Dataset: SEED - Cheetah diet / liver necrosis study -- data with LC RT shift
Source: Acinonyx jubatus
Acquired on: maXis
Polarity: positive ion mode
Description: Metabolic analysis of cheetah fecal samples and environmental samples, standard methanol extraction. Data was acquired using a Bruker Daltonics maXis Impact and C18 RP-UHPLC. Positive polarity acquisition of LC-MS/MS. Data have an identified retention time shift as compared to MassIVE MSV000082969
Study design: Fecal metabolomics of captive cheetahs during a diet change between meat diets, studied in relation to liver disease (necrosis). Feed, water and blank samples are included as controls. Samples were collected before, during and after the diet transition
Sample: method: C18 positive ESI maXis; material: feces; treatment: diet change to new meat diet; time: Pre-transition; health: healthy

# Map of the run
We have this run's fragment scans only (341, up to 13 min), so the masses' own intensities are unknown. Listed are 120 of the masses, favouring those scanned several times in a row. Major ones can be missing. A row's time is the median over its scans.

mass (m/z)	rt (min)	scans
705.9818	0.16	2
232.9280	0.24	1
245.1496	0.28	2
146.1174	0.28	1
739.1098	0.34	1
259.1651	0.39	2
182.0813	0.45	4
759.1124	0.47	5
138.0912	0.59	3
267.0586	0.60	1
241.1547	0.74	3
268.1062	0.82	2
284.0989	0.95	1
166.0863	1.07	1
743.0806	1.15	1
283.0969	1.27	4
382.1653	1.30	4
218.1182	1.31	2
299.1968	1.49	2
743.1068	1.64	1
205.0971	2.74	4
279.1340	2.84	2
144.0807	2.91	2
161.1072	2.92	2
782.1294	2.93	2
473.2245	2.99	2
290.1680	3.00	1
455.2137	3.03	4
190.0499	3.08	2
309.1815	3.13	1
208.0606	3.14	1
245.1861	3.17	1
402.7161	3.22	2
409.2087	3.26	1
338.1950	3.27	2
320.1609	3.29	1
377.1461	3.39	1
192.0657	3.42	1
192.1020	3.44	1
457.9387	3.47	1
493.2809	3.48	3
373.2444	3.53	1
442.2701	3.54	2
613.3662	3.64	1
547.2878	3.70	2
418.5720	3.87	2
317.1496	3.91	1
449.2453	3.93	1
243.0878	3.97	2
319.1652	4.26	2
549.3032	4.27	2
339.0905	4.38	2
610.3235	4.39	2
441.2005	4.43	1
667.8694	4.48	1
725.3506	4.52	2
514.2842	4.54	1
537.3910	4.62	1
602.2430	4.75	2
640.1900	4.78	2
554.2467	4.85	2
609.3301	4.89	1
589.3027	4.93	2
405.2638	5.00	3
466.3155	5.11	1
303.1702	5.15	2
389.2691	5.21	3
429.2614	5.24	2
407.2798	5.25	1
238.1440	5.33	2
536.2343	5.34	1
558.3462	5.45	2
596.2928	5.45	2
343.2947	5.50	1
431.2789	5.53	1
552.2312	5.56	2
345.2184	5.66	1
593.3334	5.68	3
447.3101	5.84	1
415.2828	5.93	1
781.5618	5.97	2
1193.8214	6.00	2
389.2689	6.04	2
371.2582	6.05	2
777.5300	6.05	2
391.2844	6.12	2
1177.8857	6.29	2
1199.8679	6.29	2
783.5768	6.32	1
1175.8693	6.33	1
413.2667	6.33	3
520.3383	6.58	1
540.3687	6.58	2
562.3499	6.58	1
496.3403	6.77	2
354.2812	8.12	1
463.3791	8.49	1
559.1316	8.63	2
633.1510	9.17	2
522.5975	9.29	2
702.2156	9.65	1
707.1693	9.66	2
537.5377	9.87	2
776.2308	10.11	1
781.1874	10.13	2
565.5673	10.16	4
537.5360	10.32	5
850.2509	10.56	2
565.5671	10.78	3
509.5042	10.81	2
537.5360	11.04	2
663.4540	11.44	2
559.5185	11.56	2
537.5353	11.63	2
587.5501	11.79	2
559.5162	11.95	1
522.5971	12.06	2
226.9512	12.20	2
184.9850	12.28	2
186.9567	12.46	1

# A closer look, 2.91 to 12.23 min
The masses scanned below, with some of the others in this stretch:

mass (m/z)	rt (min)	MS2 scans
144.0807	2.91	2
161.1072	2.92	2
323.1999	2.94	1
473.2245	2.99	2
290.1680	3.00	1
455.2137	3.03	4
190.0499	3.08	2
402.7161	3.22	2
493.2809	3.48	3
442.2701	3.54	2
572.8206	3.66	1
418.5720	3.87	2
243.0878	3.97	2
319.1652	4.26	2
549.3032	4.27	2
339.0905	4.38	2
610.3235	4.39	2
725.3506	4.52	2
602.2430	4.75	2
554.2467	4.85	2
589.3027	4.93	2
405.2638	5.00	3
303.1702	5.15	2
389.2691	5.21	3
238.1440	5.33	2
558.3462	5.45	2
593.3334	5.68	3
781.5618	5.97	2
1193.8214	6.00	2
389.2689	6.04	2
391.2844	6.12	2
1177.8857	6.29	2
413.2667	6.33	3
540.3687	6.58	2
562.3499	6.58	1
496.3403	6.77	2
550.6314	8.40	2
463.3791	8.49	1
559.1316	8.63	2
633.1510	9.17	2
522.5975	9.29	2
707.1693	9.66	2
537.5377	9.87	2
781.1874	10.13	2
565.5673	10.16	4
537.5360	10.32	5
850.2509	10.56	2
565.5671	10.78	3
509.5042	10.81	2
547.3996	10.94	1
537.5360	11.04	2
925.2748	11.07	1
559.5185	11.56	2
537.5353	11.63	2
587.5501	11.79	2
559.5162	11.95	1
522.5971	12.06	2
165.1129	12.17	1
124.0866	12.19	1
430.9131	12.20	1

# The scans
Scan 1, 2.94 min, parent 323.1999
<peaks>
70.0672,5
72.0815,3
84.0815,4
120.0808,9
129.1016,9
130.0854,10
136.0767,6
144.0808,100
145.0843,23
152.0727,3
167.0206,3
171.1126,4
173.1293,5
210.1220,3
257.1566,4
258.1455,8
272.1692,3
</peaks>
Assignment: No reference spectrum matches. No confident formula. Low-mass fragments fit 144.0808 C10H10N+, 120.0808 C8H10N+.

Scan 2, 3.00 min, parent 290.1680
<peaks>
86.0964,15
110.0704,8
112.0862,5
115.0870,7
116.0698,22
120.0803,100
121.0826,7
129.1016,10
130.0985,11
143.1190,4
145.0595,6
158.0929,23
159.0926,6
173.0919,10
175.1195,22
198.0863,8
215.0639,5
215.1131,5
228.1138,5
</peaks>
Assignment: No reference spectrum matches. No confident formula. Low-mass fragments fit 120.0803 C8H10N+, 86.0964 C5H12N+. Often a marker: 120.0803 (phenylalanine immonium); isomers are possible.

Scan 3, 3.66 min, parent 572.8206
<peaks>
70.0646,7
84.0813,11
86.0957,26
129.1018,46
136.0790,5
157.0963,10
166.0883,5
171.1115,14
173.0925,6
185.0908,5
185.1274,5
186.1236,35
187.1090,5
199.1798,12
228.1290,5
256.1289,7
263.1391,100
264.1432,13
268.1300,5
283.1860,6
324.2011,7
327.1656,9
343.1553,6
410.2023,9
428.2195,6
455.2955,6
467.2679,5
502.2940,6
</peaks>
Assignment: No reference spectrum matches. No confident formula. Low-mass fragments fit 173.0925 C7H13N2O3+, 129.1018 C6H13N2O+, 70.0646 C4H8N+.

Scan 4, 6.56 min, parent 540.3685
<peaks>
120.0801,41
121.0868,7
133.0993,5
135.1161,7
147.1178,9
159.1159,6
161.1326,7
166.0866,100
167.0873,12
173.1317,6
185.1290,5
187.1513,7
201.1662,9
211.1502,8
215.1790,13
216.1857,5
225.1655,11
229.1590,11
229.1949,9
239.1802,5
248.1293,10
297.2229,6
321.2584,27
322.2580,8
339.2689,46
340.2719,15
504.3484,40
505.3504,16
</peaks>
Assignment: [M+H]+ of C33H49NO5, probably Phe-DCA, CC(CCC(=O)NC(Cc1ccccc1)C(=O)O)C1CCC2C3CCC4CC(O)CCC4(C)C3CC(O)C12C. Estimated probability 0.73.
Assigned peaks: m/z 504.3484 C33H46NO3+ (loss of 2 H2O); m/z 339.2689 C24H35O+; m/z 322.2580 C16H36NO5+; m/z 321.2584 C24H33+; m/z 239.1802 C18H23+; m/z 229.1949 C17H25+; m/z 229.1590 C16H21O+; m/z 215.1790 C16H23+; m/z 173.1317 C13H17+; m/z 166.0866 C9H12NO2+ from *NC(Cc1ccccc1)C(=O)O; m/z 161.1326 C12H17+; m/z 159.1159 C12H15+; m/z 135.1161 C10H15+; m/z 121.0868 C5H13O3+; m/z 120.0801 C8H10N+ phenylalanine immonium
Ranked candidates for C33H49NO5 [M+H]+: 0.73 Phe-DCA, CC(CCC(=O)NC(Cc1ccccc1)C(=O)O)C1CCC2C3CCC4CC(O)CCC4(C)C3CC(O)C12C; 0.04 Phenylalanine conjugated chenodeoxycholic acid, CC(CCC(=O)NC(Cc1ccccc1)C(=O)O)C1CCC2C3C(O)CC4CC(O)CCC4(C)C3CCC12C; 0.23 none of these

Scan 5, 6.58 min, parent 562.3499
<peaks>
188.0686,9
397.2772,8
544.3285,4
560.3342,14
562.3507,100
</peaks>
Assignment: Elutes with scan 4, and the two masses fit one molecule, C33H49NO5, as [M+H]+ there and [M+Na]+ here. The ion is then C33H49NNaO5+.

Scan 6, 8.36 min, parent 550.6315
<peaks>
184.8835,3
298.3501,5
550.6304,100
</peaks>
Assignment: Likely siloxane background ion. A better scan would help confirm this. Estimated probability 0.89.

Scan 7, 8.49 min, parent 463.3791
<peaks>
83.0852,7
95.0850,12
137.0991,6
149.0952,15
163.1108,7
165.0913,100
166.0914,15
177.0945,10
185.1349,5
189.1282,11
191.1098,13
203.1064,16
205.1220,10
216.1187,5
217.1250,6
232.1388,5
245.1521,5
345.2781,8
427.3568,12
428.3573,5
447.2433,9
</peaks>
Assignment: Ion C29H51O4+, likely [M+H]+ of C29H50O4; structure open. Estimated probability 0.73.
Assigned peaks: m/z 427.3568 C29H47O2+ (loss of 2 H2O); m/z 345.2781 C23H37O2+; m/z 205.1220 C13H17O2+; m/z 203.1064 C13H15O2+; m/z 189.1282 C13H17O+; m/z 165.0913 C10H13O2+; m/z 163.1108 C11H15O+; m/z 149.0952 C10H13O+; m/z 95.0850 C7H11+; m/z 83.0852 C6H11+
Ranked candidates for C29H50O4 [M+H]+: 0.10 Cc1c(C)c2c(c(C)c1O)CCC(C)(CCCC(C)CC(O)CC(C)CCCC(C)(C)O)O2; 0.90 none of these

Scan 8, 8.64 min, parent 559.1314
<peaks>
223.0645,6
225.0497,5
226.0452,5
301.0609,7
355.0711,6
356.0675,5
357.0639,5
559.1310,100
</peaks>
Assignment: Likely siloxane background ion. A better scan would help confirm this. Estimated probability 0.93.

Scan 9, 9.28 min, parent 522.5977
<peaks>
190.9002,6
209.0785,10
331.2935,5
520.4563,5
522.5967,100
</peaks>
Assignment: Tentative composition C36H76N+.

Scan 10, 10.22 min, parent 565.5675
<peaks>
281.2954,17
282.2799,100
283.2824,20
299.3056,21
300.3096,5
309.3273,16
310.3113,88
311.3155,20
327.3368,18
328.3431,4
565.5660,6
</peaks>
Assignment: [M+H]+ of C36H72N2O2; probably N-[2-(hexadecanoylamino)ethyl]octadecanamide, CCCCCCCCCCCCCCCCCC(=O)NCCNC(=O)CCCCCCCCCCCCCCC or a near isomer. Estimated probability 0.73.
Assigned peaks: m/z 565.5660 C36H73N2O2+ precursor; m/z 327.3368 C20H43N2O+; m/z 309.3273 C20H41N2+; m/z 299.3056 C18H39N2O+; m/z 282.2799 C18H36NO+; m/z 281.2954 C18H37N2+

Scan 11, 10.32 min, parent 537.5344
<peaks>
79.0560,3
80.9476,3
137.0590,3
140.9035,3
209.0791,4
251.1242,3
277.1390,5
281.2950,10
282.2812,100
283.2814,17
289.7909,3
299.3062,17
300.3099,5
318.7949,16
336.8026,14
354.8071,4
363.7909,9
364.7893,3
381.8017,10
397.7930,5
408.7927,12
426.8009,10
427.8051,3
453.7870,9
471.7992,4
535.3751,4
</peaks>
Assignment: Composition C34H69N2O2+; not identified further.

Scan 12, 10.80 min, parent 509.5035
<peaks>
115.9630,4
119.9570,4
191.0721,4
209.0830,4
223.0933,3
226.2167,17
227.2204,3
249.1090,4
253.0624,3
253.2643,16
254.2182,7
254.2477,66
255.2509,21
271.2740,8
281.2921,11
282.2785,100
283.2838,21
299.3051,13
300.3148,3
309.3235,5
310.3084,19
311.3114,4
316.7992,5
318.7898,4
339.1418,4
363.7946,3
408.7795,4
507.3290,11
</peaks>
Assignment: Tentatively N-[2-(tetradecanoylamino)ethyl]hexadecanamide, CCCCCCCCCCCCCCCC(=O)NCCNC(=O)CCCCCCCCCCCCC or a related isomer (C32H64N2O2, [M+H]+). A better scan would help confirm this. Estimated probability 0.59.
Assigned peaks: m/z 299.3051 C18H39N2O+; m/z 282.2785 C18H36NO+; m/z 271.2740 C16H35N2O+; m/z 254.2477 C16H32NO+; m/z 253.2643 C16H33N2+; m/z 226.2167 C14H28NO+

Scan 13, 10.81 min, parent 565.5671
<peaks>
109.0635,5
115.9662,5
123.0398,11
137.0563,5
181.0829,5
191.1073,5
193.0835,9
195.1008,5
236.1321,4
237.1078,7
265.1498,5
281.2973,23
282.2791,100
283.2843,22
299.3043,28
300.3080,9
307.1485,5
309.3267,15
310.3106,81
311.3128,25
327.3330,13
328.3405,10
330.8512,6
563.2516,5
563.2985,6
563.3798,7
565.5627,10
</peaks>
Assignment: [M+H]+ of C36H72N2O2; probably N-[2-(hexadecanoylamino)ethyl]octadecanamide, CCCCCCCCCCCCCCCCCC(=O)NCCNC(=O)CCCCCCCCCCCCCCC or a near isomer. A better scan would help confirm this. Estimated probability 0.74.
Assigned peaks: m/z 565.5627 C36H73N2O2+ precursor; m/z 310.3106 C20H40NO+; m/z 309.3267 C20H41N2+; m/z 282.2791 C18H36NO+

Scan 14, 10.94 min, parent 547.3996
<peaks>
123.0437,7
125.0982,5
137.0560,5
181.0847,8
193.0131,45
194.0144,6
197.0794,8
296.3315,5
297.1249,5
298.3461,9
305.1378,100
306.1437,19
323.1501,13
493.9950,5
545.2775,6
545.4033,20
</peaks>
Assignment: Ion C33H55O6+, likely [M+H]+ of C33H54O6; structure open. Estimated probability 0.97.
Assigned peaks: m/z 305.1378 C17H21O5+; m/z 193.0131 C9H5O5+; m/z 123.0437 C7H7O2+
Ranked candidates for C33H54O6 [M+H]+: 0.27 Tris(2-ethylhexyl)trimellitate, CCCCC(CC)COC(=O)c1ccc(C(=O)OCC(CC)CCCC)c(C(=O)OCC(CC)CCCC)c1; 0.19 trioctyl benzene-1,2,4-tricarboxylate, CCCCCCCCOC(=O)c1ccc(C(=O)OCCCCCCCC)c(C(=O)OCCCCCCCC)c1; 0.05 tris(6-methylheptyl) benzene-1,2,4-tricarboxylate, CC(C)CCCCCOC(=O)c1ccc(C(=O)OCCCCCC(C)C)c(C(=O)OCCCCCC(C)C)c1; 0.04 trioctan-2-yl benzene-1,2,4-tricarboxylate, CCCCCCC(C)OC(=O)c1ccc(C(=O)OC(C)CCCCCC)c(C(=O)OC(C)CCCCCC)c1; 0.45 none of these

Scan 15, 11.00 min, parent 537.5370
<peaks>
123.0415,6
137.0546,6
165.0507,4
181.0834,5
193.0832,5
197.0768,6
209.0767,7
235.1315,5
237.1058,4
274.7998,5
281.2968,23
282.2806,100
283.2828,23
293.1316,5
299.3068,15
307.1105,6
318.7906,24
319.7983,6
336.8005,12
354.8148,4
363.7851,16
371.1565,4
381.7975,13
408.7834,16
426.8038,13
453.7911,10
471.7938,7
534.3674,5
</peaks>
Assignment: Tentative composition C34H69N2O2+. A better scan would help confirm this.

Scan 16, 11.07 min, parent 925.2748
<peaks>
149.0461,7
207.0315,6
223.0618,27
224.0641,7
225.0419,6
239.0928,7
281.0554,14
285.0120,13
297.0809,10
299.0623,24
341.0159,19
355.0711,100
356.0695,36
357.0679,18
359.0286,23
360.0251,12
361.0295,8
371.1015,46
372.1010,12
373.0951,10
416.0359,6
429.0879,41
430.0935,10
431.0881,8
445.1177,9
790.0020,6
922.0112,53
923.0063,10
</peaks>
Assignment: Likely siloxane background ion. Estimated probability 0.95.

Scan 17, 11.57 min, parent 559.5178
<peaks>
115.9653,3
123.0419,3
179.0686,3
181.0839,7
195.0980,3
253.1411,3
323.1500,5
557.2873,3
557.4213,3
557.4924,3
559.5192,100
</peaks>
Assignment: Composition C34H68N2NaO2+; not identified further. This ion alone may not settle the call.

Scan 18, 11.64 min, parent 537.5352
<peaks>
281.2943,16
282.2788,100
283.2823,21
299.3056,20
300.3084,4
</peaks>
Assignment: Tentatively N-[2-(hexadecanoylamino)ethyl]hexadecanamide, CCCCCCCCCCCCCCCC(=O)NCCNC(=O)CCCCCCCCCCCCCCC or a related isomer (C34H68N2O2, [M+H]+). Estimated probability 0.68. Class: Fatty Acyls.
Assigned peaks: m/z 299.3056 C18H39N2O+; m/z 282.2788 C18H36NO+; m/z 281.2943 C18H37N2+

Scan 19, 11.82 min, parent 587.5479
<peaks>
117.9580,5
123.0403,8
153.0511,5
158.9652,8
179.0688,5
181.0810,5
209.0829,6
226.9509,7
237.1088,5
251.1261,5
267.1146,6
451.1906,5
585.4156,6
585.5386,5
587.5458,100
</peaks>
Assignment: Composition C36H72N2NaO2+; not identified further. This ion alone may not settle the call.

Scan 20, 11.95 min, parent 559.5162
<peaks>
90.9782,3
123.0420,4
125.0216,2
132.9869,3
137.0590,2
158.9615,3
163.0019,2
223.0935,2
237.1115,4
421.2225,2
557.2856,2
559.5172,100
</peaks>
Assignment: Likely inorganic or metal-containing ion. A better scan would help confirm this. Estimated probability 0.74.

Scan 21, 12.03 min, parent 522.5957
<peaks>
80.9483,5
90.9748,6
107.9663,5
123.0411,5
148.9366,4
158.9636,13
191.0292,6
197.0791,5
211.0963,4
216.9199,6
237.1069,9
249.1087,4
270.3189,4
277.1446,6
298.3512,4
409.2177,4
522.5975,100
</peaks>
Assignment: Tentative composition C36H76N+. A better scan would help confirm this.

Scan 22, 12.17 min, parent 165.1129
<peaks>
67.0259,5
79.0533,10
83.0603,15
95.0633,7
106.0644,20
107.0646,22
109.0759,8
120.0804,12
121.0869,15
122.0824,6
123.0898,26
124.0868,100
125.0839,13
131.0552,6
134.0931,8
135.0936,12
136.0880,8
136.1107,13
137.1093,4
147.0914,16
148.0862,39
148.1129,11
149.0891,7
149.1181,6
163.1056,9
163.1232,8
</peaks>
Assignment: Tentative composition C8H13N4+. A better scan would help confirm this. Estimated probability 0.79.
Assigned peaks: m/z 148.0862 C8H10N3+ (loss of NH3); m/z 124.0868 C6H10N3+ (loss of C2H3N); m/z 109.0759 C6H9N2+ (loss of C2H4N2); m/z 106.0644 C7H8N+ (loss of CH5N3); m/z 83.0603 C4H7N2+ (loss of C4H6N2); m/z 79.0533 C6H7+ (loss of C2H6N4)

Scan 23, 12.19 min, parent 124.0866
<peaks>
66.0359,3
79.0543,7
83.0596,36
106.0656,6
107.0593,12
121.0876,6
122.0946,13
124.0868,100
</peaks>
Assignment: Composition C6H10N3+; not identified further. May be an in-source fragment.

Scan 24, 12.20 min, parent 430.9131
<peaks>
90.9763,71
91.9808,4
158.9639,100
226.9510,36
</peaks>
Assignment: Likely salt cluster ion. Estimated probability 0.84.

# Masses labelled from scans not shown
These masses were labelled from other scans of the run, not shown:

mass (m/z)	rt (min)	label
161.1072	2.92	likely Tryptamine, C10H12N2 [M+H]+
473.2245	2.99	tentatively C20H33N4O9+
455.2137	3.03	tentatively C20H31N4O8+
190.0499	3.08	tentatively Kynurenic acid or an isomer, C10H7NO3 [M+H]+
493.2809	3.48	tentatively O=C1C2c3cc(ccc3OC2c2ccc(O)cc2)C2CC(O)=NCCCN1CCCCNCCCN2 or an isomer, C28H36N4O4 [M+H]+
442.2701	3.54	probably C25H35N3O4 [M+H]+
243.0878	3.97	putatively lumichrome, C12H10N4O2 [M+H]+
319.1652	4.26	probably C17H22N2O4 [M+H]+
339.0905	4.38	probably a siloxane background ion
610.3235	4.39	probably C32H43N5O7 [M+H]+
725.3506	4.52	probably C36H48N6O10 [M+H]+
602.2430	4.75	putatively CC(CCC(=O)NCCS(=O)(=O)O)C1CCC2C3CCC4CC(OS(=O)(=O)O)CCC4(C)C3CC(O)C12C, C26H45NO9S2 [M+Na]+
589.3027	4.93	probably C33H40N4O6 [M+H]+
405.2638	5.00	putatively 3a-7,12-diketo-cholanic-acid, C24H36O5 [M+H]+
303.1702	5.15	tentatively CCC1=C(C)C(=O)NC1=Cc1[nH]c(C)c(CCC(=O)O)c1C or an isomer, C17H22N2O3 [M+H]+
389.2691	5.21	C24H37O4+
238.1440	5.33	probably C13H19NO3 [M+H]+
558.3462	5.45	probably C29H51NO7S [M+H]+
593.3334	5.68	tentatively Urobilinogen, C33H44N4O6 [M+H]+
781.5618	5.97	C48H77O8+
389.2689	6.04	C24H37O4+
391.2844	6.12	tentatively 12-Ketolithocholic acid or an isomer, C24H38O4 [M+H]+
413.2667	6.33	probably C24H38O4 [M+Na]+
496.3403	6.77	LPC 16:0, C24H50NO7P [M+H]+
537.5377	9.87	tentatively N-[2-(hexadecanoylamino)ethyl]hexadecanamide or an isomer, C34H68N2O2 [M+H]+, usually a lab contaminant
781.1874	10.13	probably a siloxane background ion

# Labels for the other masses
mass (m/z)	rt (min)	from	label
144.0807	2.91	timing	probably [M+H-NH3]+ of the molecule that gives 161.1072 (likely Tryptamine)
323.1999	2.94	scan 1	unassigned
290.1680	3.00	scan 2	unassigned
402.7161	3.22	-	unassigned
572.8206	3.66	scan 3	unassigned
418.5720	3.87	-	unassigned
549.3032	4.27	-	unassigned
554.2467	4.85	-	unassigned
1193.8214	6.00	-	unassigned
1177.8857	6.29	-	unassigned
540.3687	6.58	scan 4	likely Phe-DCA, C33H49NO5 [M+H]+
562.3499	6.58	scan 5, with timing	probably [M+Na]+ of the molecule that gives 540.3687 (likely Phe-DCA)
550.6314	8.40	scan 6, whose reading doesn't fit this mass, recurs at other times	unassigned (perhaps background, or a peak's tail)
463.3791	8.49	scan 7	probably C29H50O4 [M+H]+
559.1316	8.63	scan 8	probably a siloxane background ion
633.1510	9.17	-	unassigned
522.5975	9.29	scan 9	tentatively C36H76N+
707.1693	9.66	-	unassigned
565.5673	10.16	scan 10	likely N-[2-(hexadecanoylamino)ethyl]octadecanamide or an isomer, C36H72N2O2 [M+H]+, usually a lab contaminant
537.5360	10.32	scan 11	probably C34H69N2O2+
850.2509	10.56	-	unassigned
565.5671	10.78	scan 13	likely N-[2-(hexadecanoylamino)ethyl]octadecanamide or an isomer, C36H72N2O2 [M+H]+, usually a lab contaminant
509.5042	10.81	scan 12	tentatively N-[2-(tetradecanoylamino)ethyl]hexadecanamide or an isomer, C32H64N2O2 [M+H]+, usually a lab contaminant
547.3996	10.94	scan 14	probably C33H54O6 [M+H]+
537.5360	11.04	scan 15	tentatively C34H69N2O2+
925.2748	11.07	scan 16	probably a siloxane background ion
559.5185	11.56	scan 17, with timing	probably [M+Na]+ of the molecule that gives 537.5353 (tentatively N-[2-(hexadecanoylamino)ethyl]hexadecanamide or an isomer), usually a lab contaminant
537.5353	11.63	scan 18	tentatively N-[2-(hexadecanoylamino)ethyl]hexadecanamide or an isomer, C34H68N2O2 [M+H]+, usually a lab contaminant
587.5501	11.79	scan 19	probably C36H72N2NaO2+
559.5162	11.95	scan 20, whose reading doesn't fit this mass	unassigned
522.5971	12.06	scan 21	tentatively C36H76N+
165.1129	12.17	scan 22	tentatively C8H13N4+
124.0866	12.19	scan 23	probably C6H10N3+
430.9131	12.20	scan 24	probably a salt cluster ion

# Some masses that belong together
- At 2.92 min, 2 masses probably come from one molecule, likely Tryptamine (C10H12N2): 161.1072 [M+H]+ and 144.0807 [M+H-NH3]+.
- At 6.58 min, 2 masses probably come from one molecule, likely Phe-DCA (C33H49NO5): 540.3687 [M+H]+ and 562.3499 [M+Na]+.
- At 11.63 min, 2 masses probably come from one molecule, tentatively N-[2-(hexadecanoylamino)ethyl]hexadecanamide or an isomer (C34H68N2O2), usually a lab contaminant: 537.5353 [M+H]+ and 559.5185 [M+Na]+.